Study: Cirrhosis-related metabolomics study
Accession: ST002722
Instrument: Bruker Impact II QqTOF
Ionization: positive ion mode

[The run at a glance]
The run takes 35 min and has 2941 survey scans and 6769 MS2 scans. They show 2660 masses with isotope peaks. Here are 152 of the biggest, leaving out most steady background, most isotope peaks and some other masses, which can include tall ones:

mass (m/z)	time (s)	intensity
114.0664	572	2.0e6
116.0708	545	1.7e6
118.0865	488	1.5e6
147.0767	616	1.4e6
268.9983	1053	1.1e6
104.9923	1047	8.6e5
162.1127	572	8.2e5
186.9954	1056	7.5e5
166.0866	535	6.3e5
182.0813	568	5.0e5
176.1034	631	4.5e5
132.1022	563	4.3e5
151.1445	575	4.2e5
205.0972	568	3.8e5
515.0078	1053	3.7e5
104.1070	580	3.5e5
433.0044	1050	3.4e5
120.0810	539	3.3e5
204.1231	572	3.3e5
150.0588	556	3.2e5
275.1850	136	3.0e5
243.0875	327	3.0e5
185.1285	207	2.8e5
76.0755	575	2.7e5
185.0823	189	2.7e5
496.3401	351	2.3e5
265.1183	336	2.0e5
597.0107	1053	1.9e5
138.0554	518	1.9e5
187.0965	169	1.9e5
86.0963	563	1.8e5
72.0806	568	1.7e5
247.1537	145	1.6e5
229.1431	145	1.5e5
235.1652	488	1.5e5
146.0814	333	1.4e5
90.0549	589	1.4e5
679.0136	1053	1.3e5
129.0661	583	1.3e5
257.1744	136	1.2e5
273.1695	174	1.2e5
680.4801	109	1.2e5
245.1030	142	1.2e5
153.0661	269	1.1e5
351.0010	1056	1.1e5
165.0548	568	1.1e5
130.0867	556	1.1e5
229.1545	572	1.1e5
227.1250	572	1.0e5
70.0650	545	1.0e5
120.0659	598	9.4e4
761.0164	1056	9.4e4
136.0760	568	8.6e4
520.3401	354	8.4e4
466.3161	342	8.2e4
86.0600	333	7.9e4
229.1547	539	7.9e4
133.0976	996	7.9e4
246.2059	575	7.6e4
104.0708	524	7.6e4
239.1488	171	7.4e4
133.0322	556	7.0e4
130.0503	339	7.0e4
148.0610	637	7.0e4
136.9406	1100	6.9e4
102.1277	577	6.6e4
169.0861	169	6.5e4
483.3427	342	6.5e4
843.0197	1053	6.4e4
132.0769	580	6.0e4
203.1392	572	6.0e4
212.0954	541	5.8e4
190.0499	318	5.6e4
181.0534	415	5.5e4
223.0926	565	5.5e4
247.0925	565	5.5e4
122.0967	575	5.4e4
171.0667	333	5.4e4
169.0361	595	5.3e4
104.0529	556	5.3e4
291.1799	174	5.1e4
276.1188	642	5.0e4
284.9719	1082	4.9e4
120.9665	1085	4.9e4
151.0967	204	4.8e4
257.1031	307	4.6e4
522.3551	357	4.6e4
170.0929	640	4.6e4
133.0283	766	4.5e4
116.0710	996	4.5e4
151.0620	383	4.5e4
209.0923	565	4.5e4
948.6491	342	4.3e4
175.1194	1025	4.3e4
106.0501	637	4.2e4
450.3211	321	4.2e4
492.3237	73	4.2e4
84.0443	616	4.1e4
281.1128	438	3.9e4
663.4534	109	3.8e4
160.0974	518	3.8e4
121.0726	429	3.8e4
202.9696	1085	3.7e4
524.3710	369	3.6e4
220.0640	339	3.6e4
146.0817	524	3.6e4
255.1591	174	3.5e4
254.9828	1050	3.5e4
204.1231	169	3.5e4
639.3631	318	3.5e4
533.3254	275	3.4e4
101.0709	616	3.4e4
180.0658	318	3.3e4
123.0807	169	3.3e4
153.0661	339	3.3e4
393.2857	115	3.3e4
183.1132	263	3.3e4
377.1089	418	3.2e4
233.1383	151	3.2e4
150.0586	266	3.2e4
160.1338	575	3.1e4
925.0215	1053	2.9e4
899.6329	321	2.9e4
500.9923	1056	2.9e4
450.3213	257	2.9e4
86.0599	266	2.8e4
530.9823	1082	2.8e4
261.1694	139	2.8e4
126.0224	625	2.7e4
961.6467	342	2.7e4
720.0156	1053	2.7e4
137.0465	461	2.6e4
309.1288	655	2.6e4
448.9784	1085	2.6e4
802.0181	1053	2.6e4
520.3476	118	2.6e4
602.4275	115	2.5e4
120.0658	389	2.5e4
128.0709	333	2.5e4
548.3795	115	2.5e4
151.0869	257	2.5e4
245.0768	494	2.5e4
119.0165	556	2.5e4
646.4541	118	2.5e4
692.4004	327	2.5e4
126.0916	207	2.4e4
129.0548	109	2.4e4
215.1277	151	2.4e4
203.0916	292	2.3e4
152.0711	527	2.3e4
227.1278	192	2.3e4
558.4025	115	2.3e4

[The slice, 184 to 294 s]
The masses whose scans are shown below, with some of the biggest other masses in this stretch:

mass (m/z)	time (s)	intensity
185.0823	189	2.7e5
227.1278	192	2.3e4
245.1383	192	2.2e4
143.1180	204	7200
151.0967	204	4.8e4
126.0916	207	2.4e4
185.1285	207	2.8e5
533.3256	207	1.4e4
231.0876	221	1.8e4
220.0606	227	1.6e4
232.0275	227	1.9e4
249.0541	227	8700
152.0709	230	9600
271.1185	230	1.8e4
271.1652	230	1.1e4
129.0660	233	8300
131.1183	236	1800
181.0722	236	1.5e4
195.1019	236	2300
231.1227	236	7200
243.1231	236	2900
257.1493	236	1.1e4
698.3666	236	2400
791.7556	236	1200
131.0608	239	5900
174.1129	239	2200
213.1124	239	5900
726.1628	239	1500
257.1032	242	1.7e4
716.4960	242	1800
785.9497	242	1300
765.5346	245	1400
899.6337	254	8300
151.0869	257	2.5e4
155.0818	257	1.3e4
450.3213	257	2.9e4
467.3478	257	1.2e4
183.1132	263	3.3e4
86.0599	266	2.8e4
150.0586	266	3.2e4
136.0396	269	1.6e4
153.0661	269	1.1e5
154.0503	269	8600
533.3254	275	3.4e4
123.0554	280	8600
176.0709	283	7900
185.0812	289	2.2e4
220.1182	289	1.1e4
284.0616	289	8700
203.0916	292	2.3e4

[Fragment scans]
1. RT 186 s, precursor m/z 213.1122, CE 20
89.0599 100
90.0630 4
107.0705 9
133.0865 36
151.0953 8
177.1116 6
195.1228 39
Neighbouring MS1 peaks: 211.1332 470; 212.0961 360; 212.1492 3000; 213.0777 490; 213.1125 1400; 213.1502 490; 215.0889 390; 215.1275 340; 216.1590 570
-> Best ion formula, uncertain: C11H17O4+. Possibly formed in the source.

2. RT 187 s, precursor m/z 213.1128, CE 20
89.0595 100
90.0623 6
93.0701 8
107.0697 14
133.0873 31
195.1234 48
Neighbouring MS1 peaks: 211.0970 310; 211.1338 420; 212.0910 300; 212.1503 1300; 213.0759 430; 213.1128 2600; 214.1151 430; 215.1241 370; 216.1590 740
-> Best ion formula, uncertain: C11H17O4+. Possibly formed in the source.

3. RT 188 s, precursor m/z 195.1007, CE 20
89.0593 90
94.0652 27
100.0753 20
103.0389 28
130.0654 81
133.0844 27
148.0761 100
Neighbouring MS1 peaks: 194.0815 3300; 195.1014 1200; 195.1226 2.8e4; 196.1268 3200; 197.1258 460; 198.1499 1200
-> Ion formula C11H15O3+; adduct and structure open. Possibly formed in the source. Much of the strong signal is not assigned to this ion. The spectrum may be mixed.

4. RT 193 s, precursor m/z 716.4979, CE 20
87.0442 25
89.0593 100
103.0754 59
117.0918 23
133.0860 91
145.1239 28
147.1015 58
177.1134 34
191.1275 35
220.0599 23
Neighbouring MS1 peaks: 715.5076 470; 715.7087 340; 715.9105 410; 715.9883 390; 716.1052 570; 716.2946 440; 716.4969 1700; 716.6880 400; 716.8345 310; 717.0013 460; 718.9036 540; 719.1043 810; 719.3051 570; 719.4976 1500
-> Low-mass fragments fit 89.0593 C4H9O2+, 87.0442 C4H7O2+. The spectrum may be mixed.

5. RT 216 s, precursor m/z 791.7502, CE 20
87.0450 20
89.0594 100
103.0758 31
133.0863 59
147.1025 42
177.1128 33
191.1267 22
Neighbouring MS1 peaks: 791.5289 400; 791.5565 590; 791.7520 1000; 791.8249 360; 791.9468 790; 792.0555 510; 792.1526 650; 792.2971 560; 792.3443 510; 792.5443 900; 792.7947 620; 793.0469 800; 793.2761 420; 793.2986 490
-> Low-mass fragments fit 89.0594 C4H9O2+, 87.0450 C4H7O2+. The spectrum may be mixed.

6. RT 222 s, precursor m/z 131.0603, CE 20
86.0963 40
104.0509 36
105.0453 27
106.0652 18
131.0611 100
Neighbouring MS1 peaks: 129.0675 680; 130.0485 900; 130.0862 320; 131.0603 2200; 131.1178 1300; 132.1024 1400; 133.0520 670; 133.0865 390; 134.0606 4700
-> Ion C8H7N2+, likely [M+H]+ of C8H6N2; structure open.
Chance of each structure for C8H6N2 [M+H]+: 0.31 Quinazoline, c1ccc2ncncc2c1; 0.18 Quinoxaline, c1ccc2nccnc2c1; 0.04 4-methylidenehepta-2,5-dienedinitrile, C=C(C=CC#N)C=CC#N; 0.47 none of these

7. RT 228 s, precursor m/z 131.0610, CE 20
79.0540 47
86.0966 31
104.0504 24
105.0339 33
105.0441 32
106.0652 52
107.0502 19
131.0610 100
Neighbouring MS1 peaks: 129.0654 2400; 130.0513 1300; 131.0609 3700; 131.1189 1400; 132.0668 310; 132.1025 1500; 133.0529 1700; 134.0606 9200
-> Losses from the precursor: HCN to 104.0504. Best ion formula, uncertain: C8H7N2+. This scan alone may not settle the call.

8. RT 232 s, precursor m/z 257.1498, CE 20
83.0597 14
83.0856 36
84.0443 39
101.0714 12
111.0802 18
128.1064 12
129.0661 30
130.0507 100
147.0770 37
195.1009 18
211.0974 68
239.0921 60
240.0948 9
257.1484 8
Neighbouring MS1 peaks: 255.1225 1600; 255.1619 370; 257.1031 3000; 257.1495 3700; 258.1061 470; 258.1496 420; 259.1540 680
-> Losses from the precursor: C5H7NO3 to 128.1064. Assigned ions: 211.0974 C11H15O4+, 147.0770 C5H11N2O3+, 130.0507 C5H8NO3+, 129.0661 C5H9N2O2+, 84.0443 C4H6NO+, 83.0856 C6H11+. Ion C12H21N2O4+, likely [M+H]+ of C12H20N2O4; structure open.
Chance of each structure for C12H20N2O4 [M+H]+: 0.07 N(2)-[(2E)-3-methylhex-2-enoyl]-glutamine, CCCC(C)=CC(=O)NC(CCC(N)=O)C(=O)O; 0.03 5-amino-2-(hept-3-enoylamino)-5-oxopentanoic acid, CCCC=CCC(=O)NC(CCC(N)=O)C(=O)O (in silico); 0.90 none of these

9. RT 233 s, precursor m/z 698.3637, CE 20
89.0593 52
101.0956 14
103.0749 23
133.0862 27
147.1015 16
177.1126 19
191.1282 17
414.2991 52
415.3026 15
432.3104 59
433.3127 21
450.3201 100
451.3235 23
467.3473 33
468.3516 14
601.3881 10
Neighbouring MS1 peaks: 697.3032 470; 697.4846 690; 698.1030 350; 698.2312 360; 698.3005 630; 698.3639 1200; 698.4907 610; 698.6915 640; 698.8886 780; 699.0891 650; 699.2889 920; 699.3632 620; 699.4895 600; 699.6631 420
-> Low-mass fragments fit 89.0593 C4H9O2+. Tentative formulas, best first: C31H56NO16+ 0.09. The spectrum may be mixed.

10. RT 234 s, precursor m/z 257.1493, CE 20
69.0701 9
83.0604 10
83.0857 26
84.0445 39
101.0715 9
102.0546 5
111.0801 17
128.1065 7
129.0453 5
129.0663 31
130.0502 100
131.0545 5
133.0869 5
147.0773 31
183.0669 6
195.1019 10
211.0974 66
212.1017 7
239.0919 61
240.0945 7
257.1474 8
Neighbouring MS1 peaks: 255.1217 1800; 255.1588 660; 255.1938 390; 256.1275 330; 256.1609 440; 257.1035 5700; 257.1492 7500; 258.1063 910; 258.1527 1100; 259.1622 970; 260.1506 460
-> Assigned product ions: 211.0974 C11H15O4+, 130.0502 C5H8NO3+. Ion C12H21N2O4+, likely [M+H]+ of C12H20N2O4; structure open.
Chance of each structure for C12H20N2O4 [M+H]+: 0.07 N(2)-[(2E)-3-methylhex-2-enoyl]-glutamine, CCCC(C)=CC(=O)NC(CCC(N)=O)C(=O)O; 0.03 5-amino-2-(hept-3-enoylamino)-5-oxopentanoic acid, CCCC=CCC(=O)NC(CCC(N)=O)C(=O)O (in silico); 0.90 none of these

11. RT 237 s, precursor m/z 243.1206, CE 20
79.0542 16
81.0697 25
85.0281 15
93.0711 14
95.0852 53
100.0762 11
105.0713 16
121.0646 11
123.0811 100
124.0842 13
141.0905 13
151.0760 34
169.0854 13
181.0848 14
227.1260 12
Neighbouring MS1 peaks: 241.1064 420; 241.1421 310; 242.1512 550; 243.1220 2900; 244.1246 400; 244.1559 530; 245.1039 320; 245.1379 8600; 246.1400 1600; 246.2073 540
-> Ion formula C12H19O5+; adduct and structure open.

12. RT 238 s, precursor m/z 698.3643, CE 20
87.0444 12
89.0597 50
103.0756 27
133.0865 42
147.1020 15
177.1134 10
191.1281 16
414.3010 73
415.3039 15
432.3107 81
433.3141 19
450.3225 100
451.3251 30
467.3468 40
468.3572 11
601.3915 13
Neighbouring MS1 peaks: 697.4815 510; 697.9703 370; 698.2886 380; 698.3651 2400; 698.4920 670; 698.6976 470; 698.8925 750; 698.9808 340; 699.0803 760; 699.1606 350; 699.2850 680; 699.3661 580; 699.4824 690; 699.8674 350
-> Low-mass fragments fit 89.0597 C4H9O2+, 87.0444 C4H7O2+. Tentative formulas, best first: C31H56NO16+ 0.10. The spectrum may be mixed.

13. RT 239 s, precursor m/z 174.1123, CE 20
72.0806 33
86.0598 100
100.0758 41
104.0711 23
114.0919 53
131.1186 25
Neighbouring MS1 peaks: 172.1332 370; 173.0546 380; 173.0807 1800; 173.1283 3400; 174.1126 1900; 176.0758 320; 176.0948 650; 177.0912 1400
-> Fragments: 114.0919 C6H12NO+, 100.0758 C5H10NO+, 86.0598 C4H8NO+. Ion C8H16NO3+, likely [M+H]+ of C8H15NO3; structure open.

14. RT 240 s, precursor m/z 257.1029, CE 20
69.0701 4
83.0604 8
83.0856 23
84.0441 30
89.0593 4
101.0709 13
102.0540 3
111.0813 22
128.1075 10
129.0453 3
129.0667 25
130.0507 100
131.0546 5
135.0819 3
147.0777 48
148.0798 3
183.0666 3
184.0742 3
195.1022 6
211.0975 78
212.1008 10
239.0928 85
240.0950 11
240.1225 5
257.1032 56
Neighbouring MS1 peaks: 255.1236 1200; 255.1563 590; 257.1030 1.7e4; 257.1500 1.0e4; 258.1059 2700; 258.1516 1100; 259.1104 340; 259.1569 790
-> Assigned product ions: 239.0928 C13H11N4O+, 211.0975 C12H11N4+. Ion C13H13N4O2+, likely [M+H]+ of C13H12N4O2; structure open.

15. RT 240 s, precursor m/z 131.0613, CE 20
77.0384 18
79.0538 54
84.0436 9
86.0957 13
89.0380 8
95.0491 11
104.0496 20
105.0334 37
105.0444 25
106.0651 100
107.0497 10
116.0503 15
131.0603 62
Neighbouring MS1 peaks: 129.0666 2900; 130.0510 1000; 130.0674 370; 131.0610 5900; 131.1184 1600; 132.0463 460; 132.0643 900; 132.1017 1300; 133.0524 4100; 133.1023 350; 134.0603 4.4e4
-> Losses from the precursor: HCN to 104.0496.

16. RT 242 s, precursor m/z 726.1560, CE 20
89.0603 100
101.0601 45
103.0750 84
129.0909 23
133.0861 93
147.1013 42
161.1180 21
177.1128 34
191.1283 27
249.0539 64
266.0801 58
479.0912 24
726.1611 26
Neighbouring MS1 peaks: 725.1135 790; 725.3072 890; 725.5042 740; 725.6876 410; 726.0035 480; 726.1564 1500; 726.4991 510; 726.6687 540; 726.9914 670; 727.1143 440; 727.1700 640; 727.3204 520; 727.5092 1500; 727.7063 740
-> Low-mass fragments fit 89.0603 C4H9O2+. Tentative formulas, best first: C23H36NO25+ 0.12. The spectrum may be mixed.

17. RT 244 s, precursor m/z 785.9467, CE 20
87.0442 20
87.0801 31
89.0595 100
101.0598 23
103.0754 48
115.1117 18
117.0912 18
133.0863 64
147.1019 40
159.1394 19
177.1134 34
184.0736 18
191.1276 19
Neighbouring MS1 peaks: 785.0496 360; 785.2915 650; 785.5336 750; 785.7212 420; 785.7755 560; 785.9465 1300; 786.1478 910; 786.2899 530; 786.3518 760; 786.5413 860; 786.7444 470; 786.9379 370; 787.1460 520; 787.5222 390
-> Low-mass fragments fit 89.0595 C4H9O2+, 87.0442 C4H7O2+. The spectrum may be mixed.

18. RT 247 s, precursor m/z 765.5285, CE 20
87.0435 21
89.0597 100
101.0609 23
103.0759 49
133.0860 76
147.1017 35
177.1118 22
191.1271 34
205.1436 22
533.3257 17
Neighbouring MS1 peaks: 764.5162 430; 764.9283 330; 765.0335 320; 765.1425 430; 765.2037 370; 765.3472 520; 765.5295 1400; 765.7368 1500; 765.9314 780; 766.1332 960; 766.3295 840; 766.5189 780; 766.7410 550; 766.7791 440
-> Low-mass fragments fit 89.0597 C4H9O2+, 87.0435 C4H7O2+. The spectrum may be mixed.

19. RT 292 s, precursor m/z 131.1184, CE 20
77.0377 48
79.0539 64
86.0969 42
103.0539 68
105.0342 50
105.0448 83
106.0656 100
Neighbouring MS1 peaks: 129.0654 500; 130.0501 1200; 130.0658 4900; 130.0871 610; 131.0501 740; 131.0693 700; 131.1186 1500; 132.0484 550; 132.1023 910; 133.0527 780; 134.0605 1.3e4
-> Losses from the precursor: CH3NO to 86.0969. Best ion formula, uncertain: C6H15N2O+. This spectrum alone may not be enough to confirm it. Much of the strong signal is not assigned to this ion.

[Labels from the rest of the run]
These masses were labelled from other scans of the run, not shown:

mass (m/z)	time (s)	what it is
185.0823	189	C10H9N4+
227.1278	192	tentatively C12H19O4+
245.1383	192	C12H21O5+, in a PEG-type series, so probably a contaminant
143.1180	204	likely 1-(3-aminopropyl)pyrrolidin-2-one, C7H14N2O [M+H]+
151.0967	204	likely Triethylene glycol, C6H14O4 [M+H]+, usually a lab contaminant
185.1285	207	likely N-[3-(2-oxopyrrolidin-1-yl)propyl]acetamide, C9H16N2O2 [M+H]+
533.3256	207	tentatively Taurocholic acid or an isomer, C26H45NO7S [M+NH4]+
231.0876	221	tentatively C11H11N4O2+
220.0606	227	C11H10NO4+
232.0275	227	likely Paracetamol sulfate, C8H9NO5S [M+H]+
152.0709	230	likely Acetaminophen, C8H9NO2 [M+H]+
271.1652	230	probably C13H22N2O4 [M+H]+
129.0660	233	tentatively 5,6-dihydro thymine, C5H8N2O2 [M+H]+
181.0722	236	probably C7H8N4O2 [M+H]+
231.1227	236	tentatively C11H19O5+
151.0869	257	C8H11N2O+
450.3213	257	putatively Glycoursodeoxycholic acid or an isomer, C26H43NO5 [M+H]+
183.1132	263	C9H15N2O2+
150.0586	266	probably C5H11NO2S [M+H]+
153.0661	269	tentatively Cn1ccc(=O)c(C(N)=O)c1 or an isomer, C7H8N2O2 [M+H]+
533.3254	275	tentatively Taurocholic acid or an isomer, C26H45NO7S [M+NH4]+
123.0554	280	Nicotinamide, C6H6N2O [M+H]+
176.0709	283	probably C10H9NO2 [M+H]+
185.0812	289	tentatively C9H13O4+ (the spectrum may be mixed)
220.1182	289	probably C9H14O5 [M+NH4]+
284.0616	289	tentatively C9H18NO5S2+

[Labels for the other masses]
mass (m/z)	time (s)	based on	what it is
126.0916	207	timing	probably [M+H-NH3]+ of the molecule that gives 143.1180 (likely 1-(3-aminopropyl)pyrrolidin-2-one)
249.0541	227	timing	probably [M+NH4]+ of the molecule that gives 232.0275 (likely Paracetamol sulfate)
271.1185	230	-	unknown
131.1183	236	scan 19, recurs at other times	tentatively C6H15N2O+ (the spectrum may be mixed) (perhaps background, or a peak's tail)
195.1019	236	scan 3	probably C11H15O3+ (the spectrum may be mixed)
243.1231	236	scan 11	C12H19O5+
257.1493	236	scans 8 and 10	probably C12H20N2O4 [M+H]+
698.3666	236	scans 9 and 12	unknown
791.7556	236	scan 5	unknown
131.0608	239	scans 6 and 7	probably C8H6N2 [M+H]+
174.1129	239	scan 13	probably C8H15NO3 [M+H]+
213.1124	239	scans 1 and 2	tentatively C11H17O4+
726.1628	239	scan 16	unknown
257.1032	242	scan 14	probably C13H12N4O2 [M+H]+
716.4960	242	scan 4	unknown
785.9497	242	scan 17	unknown
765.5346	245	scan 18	unknown
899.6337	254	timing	probably [2M+H]+ of the molecule that gives 450.3213 (putatively Glycoursodeoxycholic acid or an isomer)
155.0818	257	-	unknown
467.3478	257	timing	probably [M+NH4]+ of the molecule that gives 450.3213 (putatively Glycoursodeoxycholic acid or an isomer)
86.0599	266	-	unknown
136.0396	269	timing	probably [M+H-NH3]+ of the molecule that gives 153.0661 (tentatively Cn1ccc(=O)c(C(N)=O)c1 or an isomer)
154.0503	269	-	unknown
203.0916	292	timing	probably [M+H]+ of the molecule that gives 220.1182 (C9H14O5)

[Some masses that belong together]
- At 204 s, 2 masses probably come from one molecule, likely 1-(3-aminopropyl)pyrrolidin-2-one (C7H14N2O): 143.1180 [M+H]+ and 126.0916 [M+H-NH3]+.
- At 227 s, 2 masses probably come from one molecule, likely Paracetamol sulfate (C8H9NO5S): 232.0275 [M+H]+ and 249.0541 [M+NH4]+.
- At 257 s, 3 masses probably come from one molecule, putatively Glycoursodeoxycholic acid or an isomer (C26H43NO5): 450.3213 [M+H]+, 467.3478 [M+NH4]+ and 899.6337 [2M+H]+.
- At 269 s, 2 masses probably come from one molecule, tentatively Cn1ccc(=O)c(C(N)=O)c1 or an isomer (C7H8N2O2): 153.0661 [M+H]+ and 136.0396 [M+H-NH3]+.
- At 289 s, 2 masses probably come from one molecule, C9H14O5: 220.1182 [M+NH4]+ and 203.0916 [M+H]+.